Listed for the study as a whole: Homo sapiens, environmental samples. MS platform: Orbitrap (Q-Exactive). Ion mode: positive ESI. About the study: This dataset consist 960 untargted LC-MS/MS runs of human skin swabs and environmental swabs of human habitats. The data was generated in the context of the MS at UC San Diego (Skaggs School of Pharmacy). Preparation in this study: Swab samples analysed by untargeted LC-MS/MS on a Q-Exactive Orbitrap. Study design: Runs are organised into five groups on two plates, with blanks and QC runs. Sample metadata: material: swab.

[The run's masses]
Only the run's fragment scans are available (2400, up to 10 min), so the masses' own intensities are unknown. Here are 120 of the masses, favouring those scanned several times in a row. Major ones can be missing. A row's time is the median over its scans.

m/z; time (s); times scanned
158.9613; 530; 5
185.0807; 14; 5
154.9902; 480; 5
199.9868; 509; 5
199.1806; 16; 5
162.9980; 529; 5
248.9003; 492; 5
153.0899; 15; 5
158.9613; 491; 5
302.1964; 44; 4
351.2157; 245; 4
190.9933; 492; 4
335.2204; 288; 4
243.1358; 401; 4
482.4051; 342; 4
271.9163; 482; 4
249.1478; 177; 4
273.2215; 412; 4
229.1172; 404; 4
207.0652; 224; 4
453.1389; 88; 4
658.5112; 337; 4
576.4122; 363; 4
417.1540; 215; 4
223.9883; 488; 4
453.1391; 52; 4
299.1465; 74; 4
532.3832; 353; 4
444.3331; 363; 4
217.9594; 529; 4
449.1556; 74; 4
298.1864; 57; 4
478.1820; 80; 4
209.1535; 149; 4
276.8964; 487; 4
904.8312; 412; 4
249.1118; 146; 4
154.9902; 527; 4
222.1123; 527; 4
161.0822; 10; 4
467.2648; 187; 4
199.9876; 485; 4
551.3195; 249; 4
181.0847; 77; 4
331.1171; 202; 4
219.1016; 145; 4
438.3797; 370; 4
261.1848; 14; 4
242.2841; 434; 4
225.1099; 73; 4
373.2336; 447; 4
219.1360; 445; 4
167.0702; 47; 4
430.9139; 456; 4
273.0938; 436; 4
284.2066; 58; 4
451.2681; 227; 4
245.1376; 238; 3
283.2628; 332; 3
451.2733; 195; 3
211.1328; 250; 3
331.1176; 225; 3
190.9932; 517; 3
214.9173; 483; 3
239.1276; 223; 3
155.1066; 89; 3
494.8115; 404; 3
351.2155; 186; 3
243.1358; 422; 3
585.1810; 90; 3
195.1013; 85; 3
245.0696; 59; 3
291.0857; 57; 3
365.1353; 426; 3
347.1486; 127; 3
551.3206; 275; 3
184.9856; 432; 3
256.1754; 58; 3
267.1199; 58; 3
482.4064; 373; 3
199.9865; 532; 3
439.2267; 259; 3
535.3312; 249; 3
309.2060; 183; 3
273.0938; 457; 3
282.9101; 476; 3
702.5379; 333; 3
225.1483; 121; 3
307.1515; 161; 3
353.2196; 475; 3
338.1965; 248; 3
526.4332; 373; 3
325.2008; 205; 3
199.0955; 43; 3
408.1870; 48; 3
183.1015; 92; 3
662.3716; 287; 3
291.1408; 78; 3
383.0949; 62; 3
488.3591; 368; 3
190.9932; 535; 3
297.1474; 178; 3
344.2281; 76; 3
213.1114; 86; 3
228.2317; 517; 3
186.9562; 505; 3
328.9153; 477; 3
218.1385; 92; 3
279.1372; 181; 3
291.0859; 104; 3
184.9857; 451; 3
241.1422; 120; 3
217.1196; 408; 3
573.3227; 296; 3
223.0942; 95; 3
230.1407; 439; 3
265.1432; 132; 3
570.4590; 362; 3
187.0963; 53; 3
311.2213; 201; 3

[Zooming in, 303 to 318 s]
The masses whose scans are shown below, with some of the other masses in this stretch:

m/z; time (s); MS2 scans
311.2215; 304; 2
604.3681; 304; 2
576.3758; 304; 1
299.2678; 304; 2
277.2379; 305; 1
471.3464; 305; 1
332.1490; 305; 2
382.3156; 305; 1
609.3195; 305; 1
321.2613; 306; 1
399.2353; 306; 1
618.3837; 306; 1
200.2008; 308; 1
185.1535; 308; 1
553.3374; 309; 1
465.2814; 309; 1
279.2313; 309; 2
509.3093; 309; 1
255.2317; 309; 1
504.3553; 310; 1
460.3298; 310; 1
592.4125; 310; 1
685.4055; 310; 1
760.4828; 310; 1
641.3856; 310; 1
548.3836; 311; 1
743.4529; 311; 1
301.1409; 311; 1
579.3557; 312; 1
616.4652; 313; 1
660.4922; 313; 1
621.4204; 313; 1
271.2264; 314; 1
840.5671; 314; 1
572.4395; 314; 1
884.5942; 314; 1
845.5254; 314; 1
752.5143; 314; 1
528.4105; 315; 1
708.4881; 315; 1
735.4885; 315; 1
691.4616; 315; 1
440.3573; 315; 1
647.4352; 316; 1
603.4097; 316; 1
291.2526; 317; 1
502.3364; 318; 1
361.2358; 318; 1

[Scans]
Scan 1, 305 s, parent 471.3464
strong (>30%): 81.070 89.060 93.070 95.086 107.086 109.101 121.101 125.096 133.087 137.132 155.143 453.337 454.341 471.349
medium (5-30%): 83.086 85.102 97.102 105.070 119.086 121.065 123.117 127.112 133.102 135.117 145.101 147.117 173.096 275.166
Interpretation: Likely formula C30H46O4 ([M+H]+, ion C30H47O4+). Confidence 0.90.
Fragment ions:
471.349 C30H47O4+ precursor
453.337 C30H45O3+
173.096 C12H13O+
155.143 C10H19O+
147.117 C11H15+
145.101 C11H13+
137.132 C10H17+
135.117 C10H15+
133.102 C10H13+
127.112 C8H15O+
123.117 C9H15+
121.065 C8H9O+
119.086 C9H11+
109.101 C8H13+
107.086 C8H11+
105.070 C8H9+
97.102 C7H13+
95.086 C7H11+
93.070 C7H9+
85.102 C6H13+
83.086 C6H11+
81.070 C6H9+

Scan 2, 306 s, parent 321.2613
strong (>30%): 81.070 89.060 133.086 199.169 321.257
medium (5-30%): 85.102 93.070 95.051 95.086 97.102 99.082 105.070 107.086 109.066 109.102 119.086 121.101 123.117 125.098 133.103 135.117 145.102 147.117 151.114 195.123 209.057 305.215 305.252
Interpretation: Small ions: 147.117 C11H15+, 135.117 C10H15+, 123.117 C9H15+, 119.086 C9H11+, 109.102 C8H13+, 107.086 C8H11+, 105.070 C8H9+, 97.102 C7H13+, 95.086 C7H11+, 93.070 C7H9+, 89.060 C4H9O2+, 85.102 C6H13+, 81.070 C6H9+. Formula: undetermined. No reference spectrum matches.

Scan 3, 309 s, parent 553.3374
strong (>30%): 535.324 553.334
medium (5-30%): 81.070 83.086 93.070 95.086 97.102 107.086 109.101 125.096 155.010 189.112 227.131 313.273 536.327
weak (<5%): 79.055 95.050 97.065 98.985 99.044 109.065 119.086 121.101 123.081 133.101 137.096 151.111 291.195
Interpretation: Ion formula probably C30H49O9+. Confidence 0.65.
Fragment ions:
553.334 C30H49O9+ precursor
313.273 C19H37O3+
291.195 C18H27O3+
189.112 C9H17O4+
151.111 C10H15O+
137.096 C9H13O+
133.101 C10H13+
119.086 C9H11+
109.101 C8H13+
109.065 C7H9O+
107.086 C8H11+
99.044 C5H7O2+
97.102 C7H13+
97.065 C6H9O+
95.086 C7H11+
95.050 C6H7O+
93.070 C7H9+
83.086 C6H11+
81.070 C6H9+
79.055 C6H7+

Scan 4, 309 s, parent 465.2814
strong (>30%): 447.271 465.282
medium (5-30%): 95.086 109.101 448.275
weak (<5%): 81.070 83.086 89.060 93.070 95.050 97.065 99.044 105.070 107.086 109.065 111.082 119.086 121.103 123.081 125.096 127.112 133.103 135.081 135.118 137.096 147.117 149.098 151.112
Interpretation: Neutral losses: H2O to 447.271. Small ions: 151.112 C10H15O+, 127.112 C8H15O+, 119.086 C9H11+, 109.101 C8H13+, 109.065 C7H9O+, 107.086 C8H11+, 105.070 C8H9+, 99.044 C5H7O2+, 97.065 C6H9O+, 95.086 C7H11+, 95.050 C6H7O+, 93.070 C7H9+, 89.060 C4H9O2+, 83.086 C6H11+, 81.070 C6H9+. Formula: undetermined. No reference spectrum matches.

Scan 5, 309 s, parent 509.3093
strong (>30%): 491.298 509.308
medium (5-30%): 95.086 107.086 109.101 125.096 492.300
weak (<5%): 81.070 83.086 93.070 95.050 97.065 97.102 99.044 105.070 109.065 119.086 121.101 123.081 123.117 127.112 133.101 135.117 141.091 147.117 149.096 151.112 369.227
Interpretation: Small ions: 151.112 C10H15O+, 147.117 C11H15+, 141.091 C8H13O2+, 135.117 C10H15+, 133.101 C10H13+, 127.112 C8H15O+, 123.117 C9H15+, 119.086 C9H11+, 109.101 C8H13+, 109.065 C7H9O+, 107.086 C8H11+, 105.070 C8H9+, 99.044 C5H7O2+, 97.102 C7H13+, 97.065 C6H9O+, 95.086 C7H11+, 95.050 C6H7O+, 93.070 C7H9+, 83.086 C6H11+, 81.070 C6H9+. Formula: undetermined. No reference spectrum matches.

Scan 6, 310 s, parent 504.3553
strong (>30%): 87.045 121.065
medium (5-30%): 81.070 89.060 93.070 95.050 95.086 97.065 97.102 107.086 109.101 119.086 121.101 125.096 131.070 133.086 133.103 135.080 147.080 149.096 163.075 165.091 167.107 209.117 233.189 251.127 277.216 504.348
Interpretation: Small ions: 133.086 C6H13O3+, 131.070 C6H11O3+, 121.065 C8H9O+, 119.086 C9H11+, 109.101 C8H13+, 107.086 C8H11+, 97.102 C7H13+, 97.065 C6H9O+, 95.086 C7H11+, 95.050 C6H7O+, 93.070 C7H9+, 89.060 C4H9O2+, 87.045 C4H7O2+, 81.070 C6H9+. Formula: undetermined. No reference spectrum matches.

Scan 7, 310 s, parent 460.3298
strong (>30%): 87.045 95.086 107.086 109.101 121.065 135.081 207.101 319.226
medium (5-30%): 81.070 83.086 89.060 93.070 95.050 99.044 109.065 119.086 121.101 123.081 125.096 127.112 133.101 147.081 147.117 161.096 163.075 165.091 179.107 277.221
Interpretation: Small ions: 147.117 C11H15+, 133.101 C10H13+, 127.112 C8H15O+, 121.065 C8H9O+, 119.086 C9H11+, 109.101 C8H13+, 109.065 C7H9O+, 107.086 C8H11+, 99.044 C5H7O2+, 95.086 C7H11+, 95.050 C6H7O+, 93.070 C7H9+, 89.060 C4H9O2+, 87.045 C4H7O2+, 83.086 C6H11+, 81.070 C6H9+. Formula: undetermined. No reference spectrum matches.

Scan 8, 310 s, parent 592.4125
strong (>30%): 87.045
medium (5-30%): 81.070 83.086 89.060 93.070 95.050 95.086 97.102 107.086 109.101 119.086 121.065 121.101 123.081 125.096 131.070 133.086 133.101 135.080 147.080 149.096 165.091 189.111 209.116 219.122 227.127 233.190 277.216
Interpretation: Small ions: 133.101 C10H13+, 133.086 C6H13O3+, 131.070 C6H11O3+, 121.065 C8H9O+, 119.086 C9H11+, 109.101 C8H13+, 107.086 C8H11+, 97.102 C7H13+, 95.086 C7H11+, 95.050 C6H7O+, 93.070 C7H9+, 89.060 C4H9O2+, 87.045 C4H7O2+, 83.086 C6H11+, 81.070 C6H9+. Formula candidates: C34H59NO5P+ 0.29. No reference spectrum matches.

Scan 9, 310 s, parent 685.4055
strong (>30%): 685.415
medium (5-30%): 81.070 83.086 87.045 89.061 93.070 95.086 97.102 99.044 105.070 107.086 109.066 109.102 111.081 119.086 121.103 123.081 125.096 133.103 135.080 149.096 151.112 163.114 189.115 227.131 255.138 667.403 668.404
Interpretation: Small ions: 151.112 C10H15O+, 119.086 C9H11+, 111.081 C7H11O+, 109.102 C8H13+, 107.086 C8H11+, 105.070 C8H9+, 99.044 C5H7O2+, 97.102 C7H13+, 95.086 C7H11+, 93.070 C7H9+, 87.045 C4H7O2+, 83.086 C6H11+, 81.070 C6H9+. Formula: undetermined. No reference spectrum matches.

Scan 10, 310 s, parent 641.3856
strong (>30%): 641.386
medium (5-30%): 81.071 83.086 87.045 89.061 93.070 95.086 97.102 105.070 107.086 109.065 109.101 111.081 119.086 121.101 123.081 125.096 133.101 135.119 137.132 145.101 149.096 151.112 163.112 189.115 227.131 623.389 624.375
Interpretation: Small ions: 163.112 C11H15O+, 151.112 C10H15O+, 145.101 C11H13+, 137.132 C10H17+, 133.101 C10H13+, 119.086 C9H11+, 111.081 C7H11O+, 109.101 C8H13+, 109.065 C7H9O+, 107.086 C8H11+, 105.070 C8H9+, 97.102 C7H13+, 95.086 C7H11+, 93.070 C7H9+, 83.086 C6H11+. Formula: undetermined. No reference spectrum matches.

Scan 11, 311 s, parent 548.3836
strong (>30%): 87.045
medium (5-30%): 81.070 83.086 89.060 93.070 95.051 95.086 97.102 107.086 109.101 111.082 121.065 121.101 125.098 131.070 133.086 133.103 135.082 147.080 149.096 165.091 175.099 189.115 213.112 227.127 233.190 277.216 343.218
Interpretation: Small ions: 133.086 C6H13O3+, 131.070 C6H11O3+, 121.065 C8H9O+, 109.101 C8H13+, 107.086 C8H11+, 97.102 C7H13+, 95.086 C7H11+, 93.070 C7H9+, 89.060 C4H9O2+, 87.045 C4H7O2+, 83.086 C6H11+, 81.070 C6H9+. Formula: undetermined. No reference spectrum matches.

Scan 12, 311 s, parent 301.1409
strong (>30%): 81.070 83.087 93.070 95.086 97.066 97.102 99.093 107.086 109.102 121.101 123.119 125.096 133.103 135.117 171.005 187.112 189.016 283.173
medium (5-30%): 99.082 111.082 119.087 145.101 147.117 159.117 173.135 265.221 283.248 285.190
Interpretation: Small ions: 159.117 C12H15+, 147.117 C11H15+, 145.101 C11H13+, 135.117 C10H15+, 109.102 C8H13+, 107.086 C8H11+, 97.102 C7H13+, 95.086 C7H11+, 93.070 C7H9+, 81.070 C6H9+. Formula: undetermined. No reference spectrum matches.

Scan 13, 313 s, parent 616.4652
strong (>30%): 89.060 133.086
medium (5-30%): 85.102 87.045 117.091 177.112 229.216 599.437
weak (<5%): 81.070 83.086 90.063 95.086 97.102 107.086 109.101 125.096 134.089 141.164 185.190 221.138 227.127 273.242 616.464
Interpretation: [M+NH4]+ of C30H62O11; a weak lead is CCCCCCCCCCOCCOCCOCCOCCOCCOCCOCCOCCOCCOCCO or something close to it. Confidence 0.58.
Fragment ions:
616.464 C30H66NO11+ precursor
599.437 C30H63O11+
273.242 C16H33O3+
229.216 C14H29O2+
227.127 C12H19O4+
185.190 C12H25O+
177.112 C8H17O4+
133.086 C6H13O3+
117.091 C6H13O2+
89.060 C4H9O2+
87.045 C4H7O2+
85.102 C6H13+
83.086 C6H11+

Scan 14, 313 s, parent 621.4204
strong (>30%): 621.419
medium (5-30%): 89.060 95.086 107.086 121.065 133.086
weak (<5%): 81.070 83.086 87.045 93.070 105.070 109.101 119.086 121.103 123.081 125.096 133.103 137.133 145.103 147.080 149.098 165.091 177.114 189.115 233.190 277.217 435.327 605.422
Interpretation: Appears at about the same time as scan 13, and the two masses fit one molecule, C30H62O11, as [M+NH4]+ there and [M+Na]+ here. So this ion is probably C30H62NaO11+.
Fragment ions:
621.419 C30H62NaO11+ precursor
277.217 C18H29O2+
233.190 C16H25O+
165.091 C10H13O2+
147.080 C10H11O+
137.133 C10H17+
133.086 C6H13O3+
121.065 C8H9O+
119.086 C9H11+
109.101 C8H13+
107.086 C8H11+
105.070 C8H9+
95.086 C7H11+
93.070 C7H9+
89.060 C4H9O2+
87.045 C4H7O2+
83.086 C6H11+
81.070 C6H9+

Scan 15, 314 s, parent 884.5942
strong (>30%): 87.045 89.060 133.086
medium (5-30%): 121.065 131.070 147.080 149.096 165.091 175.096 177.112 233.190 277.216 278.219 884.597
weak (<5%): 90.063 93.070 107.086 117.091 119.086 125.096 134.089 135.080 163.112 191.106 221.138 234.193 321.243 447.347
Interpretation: [M+NH4]+ of C44H82O16; best candidate, uncertain: CC(C)(C)CC(C)(C)c1ccc(OCCOCCOCCOCCOCCOCCOCCOCCOCCOCCOCCOCCOCCOCCOCCO)cc1. Confidence 0.55.
Possible structures for C44H82O16 [M+NH4]+ (probability):
CC(C)(C)CC(C)(C)c1ccc(OCCOCCOCCOCCOCCOCCOCCOCCOCCOCCOCCOCCOCCOCCOCCO)cc1 0.55
not listed 0.45
Fragment ions:
884.597 C44H86NO16+ precursor
321.243 C20H33O3+
277.216 C18H29O2+
233.190 C16H25O+
177.112 C8H17O4+
175.096 C8H15O4+
165.091 C10H13O2+
147.080 C10H11O+
133.086 C6H13O3+
131.070 C6H11O3+
121.065 C8H9O+
117.091 C6H13O2+
107.086 C8H11+
93.070 C7H9+
89.060 C4H9O2+
87.045 C4H7O2+

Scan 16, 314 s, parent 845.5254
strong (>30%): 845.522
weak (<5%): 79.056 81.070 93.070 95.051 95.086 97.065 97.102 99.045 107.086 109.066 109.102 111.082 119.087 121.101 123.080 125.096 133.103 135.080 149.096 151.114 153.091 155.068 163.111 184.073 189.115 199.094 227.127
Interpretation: Small ions: 163.111 C11H15O+, 109.102 C8H13+, 107.086 C8H11+, 97.102 C7H13+, 97.065 C6H9O+, 95.086 C7H11+, 93.070 C7H9+, 81.070 C6H9+. Formula: undetermined. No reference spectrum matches.

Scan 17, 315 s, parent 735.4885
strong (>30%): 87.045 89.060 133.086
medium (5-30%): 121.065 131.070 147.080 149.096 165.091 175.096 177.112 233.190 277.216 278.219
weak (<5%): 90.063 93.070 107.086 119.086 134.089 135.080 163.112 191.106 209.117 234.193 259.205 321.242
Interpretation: [M+H]+ of C38H70O13; best candidate, uncertain: CC(C)(C)CC(C)(C)c1ccc(OCCOCCOCCOCCOCCOCCOCCOCCOCCOCCOCCOCCO)cc1. Confidence 0.50.
Possible structures for C38H70O13 [M+H]+ (probability):
CC(C)(C)CC(C)(C)c1ccc(OCCOCCOCCOCCOCCOCCOCCOCCOCCOCCOCCOCCO)cc1 0.50
CCCCCCCCc1ccc(OCCOCCOCCOCCOCCOCCOCCOCCOCCOCCOCCOCCO)cc1 0.06
not listed 0.44
Fragment ions:
277.216 C18H29O2+
233.190 C16H25O+
177.112 C8H17O4+
175.096 C8H15O4+
165.091 C10H13O2+
147.080 C10H11O+
133.086 C6H13O3+
131.070 C6H11O3+
121.065 C8H9O+
89.060 C4H9O2+
87.045 C4H7O2+

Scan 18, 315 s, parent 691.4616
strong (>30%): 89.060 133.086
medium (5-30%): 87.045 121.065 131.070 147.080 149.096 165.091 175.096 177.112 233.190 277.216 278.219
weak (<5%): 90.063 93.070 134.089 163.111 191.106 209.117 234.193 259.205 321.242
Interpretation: [M+H]+ of C36H66O12; a weak lead is CCCCCCCCc1ccc(OCCOCCOCCOCCOCCOCCOCCOCCOCCOCCOCCO)cc1 or something close to it. Confidence 0.50.
Possible structures for C36H66O12 [M+H]+ (probability):
CCCCCCCCc1ccc(OCCOCCOCCOCCOCCOCCOCCOCCOCCOCCOCCO)cc1 0.22
Octoxynol-11, CC(C)(C)CC(C)(C)c1ccc(OCCOCCOCCOCCOCCOCCOCCOCCOCCOCCOCCO)cc1 0.16
not listed 0.62
Fragment ions:
277.216 C18H29O2+
233.190 C16H25O+
177.112 C8H17O4+
175.096 C8H15O4+
165.091 C10H13O2+
147.080 C10H11O+
133.086 C6H13O3+
131.070 C6H11O3+
121.065 C8H9O+
89.060 C4H9O2+
87.045 C4H7O2+

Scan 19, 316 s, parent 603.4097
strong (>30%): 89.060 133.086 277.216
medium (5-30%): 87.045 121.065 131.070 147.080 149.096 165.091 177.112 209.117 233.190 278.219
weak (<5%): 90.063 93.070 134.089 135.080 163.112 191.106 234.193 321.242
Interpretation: [M+H]+ of C32H58O10; best candidate, uncertain: Igepal CA, CC(C)(C)CC(C)(C)c1ccc(OCCOCCOCCOCCOCCOCCOCCOCCOCCO)cc1. Confidence 0.56.
Possible structures for C32H58O10 [M+H]+ (probability):
Igepal CA, CC(C)(C)CC(C)(C)c1ccc(OCCOCCOCCOCCOCCOCCOCCOCCOCCO)cc1 0.56
not listed 0.44
Fragment ions:
321.242 C20H33O3+
277.216 C18H29O2+
233.190 C16H25O+
209.117 C12H17O3+
177.112 C8H17O4+
165.091 C10H13O2+
147.080 C10H11O+
133.086 C6H13O3+
131.070 C6H11O3+
121.065 C8H9O+
89.060 C4H9O2+
87.045 C4H7O2+

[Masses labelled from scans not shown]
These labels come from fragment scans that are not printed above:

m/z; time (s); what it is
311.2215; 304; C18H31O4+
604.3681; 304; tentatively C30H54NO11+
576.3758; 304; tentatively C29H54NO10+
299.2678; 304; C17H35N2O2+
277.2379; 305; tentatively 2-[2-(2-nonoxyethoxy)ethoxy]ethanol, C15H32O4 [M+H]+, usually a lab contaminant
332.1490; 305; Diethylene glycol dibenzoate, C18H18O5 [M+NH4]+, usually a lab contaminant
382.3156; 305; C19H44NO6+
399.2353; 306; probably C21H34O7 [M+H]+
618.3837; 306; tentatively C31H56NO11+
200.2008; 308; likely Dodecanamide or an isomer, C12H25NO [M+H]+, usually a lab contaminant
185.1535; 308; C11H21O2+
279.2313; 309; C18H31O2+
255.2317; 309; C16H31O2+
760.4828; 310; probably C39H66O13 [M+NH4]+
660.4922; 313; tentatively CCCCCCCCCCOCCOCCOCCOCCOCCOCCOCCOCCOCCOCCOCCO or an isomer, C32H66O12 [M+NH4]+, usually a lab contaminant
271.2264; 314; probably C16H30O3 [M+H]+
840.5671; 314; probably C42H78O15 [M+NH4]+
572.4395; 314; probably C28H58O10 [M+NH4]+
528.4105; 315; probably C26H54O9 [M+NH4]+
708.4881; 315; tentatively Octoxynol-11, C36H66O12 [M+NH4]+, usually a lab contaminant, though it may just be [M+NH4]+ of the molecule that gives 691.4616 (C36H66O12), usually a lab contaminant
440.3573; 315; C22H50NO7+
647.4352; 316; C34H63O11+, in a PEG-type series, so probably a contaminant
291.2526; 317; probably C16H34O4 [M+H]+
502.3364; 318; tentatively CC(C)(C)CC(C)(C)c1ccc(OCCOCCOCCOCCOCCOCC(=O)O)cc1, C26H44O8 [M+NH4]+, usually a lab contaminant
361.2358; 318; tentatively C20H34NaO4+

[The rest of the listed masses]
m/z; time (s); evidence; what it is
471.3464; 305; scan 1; probably C30H46O4 [M+H]+
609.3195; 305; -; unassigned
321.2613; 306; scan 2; unassigned
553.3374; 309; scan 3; tentatively C30H49O9+
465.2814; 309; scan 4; unassigned
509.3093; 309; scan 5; unassigned
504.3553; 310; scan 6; unassigned
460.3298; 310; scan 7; unassigned
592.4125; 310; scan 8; unassigned
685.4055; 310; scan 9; unassigned
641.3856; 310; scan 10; unassigned
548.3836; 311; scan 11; unassigned
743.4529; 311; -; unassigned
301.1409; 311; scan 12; unassigned
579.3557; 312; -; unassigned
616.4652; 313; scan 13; tentatively CCCCCCCCCCOCCOCCOCCOCCOCCOCCOCCOCCOCCOCCO or an isomer, C30H62O11 [M+NH4]+, usually a lab contaminant
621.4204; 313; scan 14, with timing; probably [M+Na]+ of the molecule that gives 616.4652 (tentatively CCCCCCCCCCOCCOCCOCCOCCOCCOCCOCCOCCOCCOCCO or an isomer), usually a lab contaminant
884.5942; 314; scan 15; tentatively CC(C)(C)CC(C)(C)c1ccc(OCCOCCOCCOCCOCCOCCOCCOCCOCCOCCOCCOCCOCCOCCOCCO)cc1, C44H82O16 [M+NH4]+, usually a lab contaminant
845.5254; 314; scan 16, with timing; probably [M+Na]+ of the molecule that gives 840.5671 (C42H78O15)
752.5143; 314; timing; probably [M+NH4]+ of the molecule that gives 735.4885 (C38H70O13), usually a lab contaminant
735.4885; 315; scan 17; tentatively CC(C)(C)CC(C)(C)c1ccc(OCCOCCOCCOCCOCCOCCOCCOCCOCCOCCOCCOCCO)cc1, C38H70O13 [M+H]+, usually a lab contaminant
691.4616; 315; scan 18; tentatively CCCCCCCCc1ccc(OCCOCCOCCOCCOCCOCCOCCOCCOCCOCCOCCO)cc1 or an isomer, C36H66O12 [M+H]+, usually a lab contaminant
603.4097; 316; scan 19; tentatively Igepal CA, C32H58O10 [M+H]+, usually a lab contaminant

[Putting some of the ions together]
- At 313 s, 2 masses probably come from one molecule, tentatively CCCCCCCCCCOCCOCCOCCOCCOCCOCCOCCOCCOCCOCCO or an isomer (C30H62O11), usually a lab contaminant: 616.4652 [M+NH4]+ and 621.4204 [M+Na]+.
- At 314 s, 2 masses probably come from one molecule, C42H78O15: 840.5671 [M+NH4]+ and 845.5254 [M+Na]+.
- At 315 s, 2 masses probably come from one molecule, tentatively CC(C)(C)CC(C)(C)c1ccc(OCCOCCOCCOCCOCCOCCOCCOCCOCCOCCOCCOCCO)cc1 (C38H70O13), usually a lab contaminant: 735.4885 [M+H]+ and 752.5143 [M+NH4]+.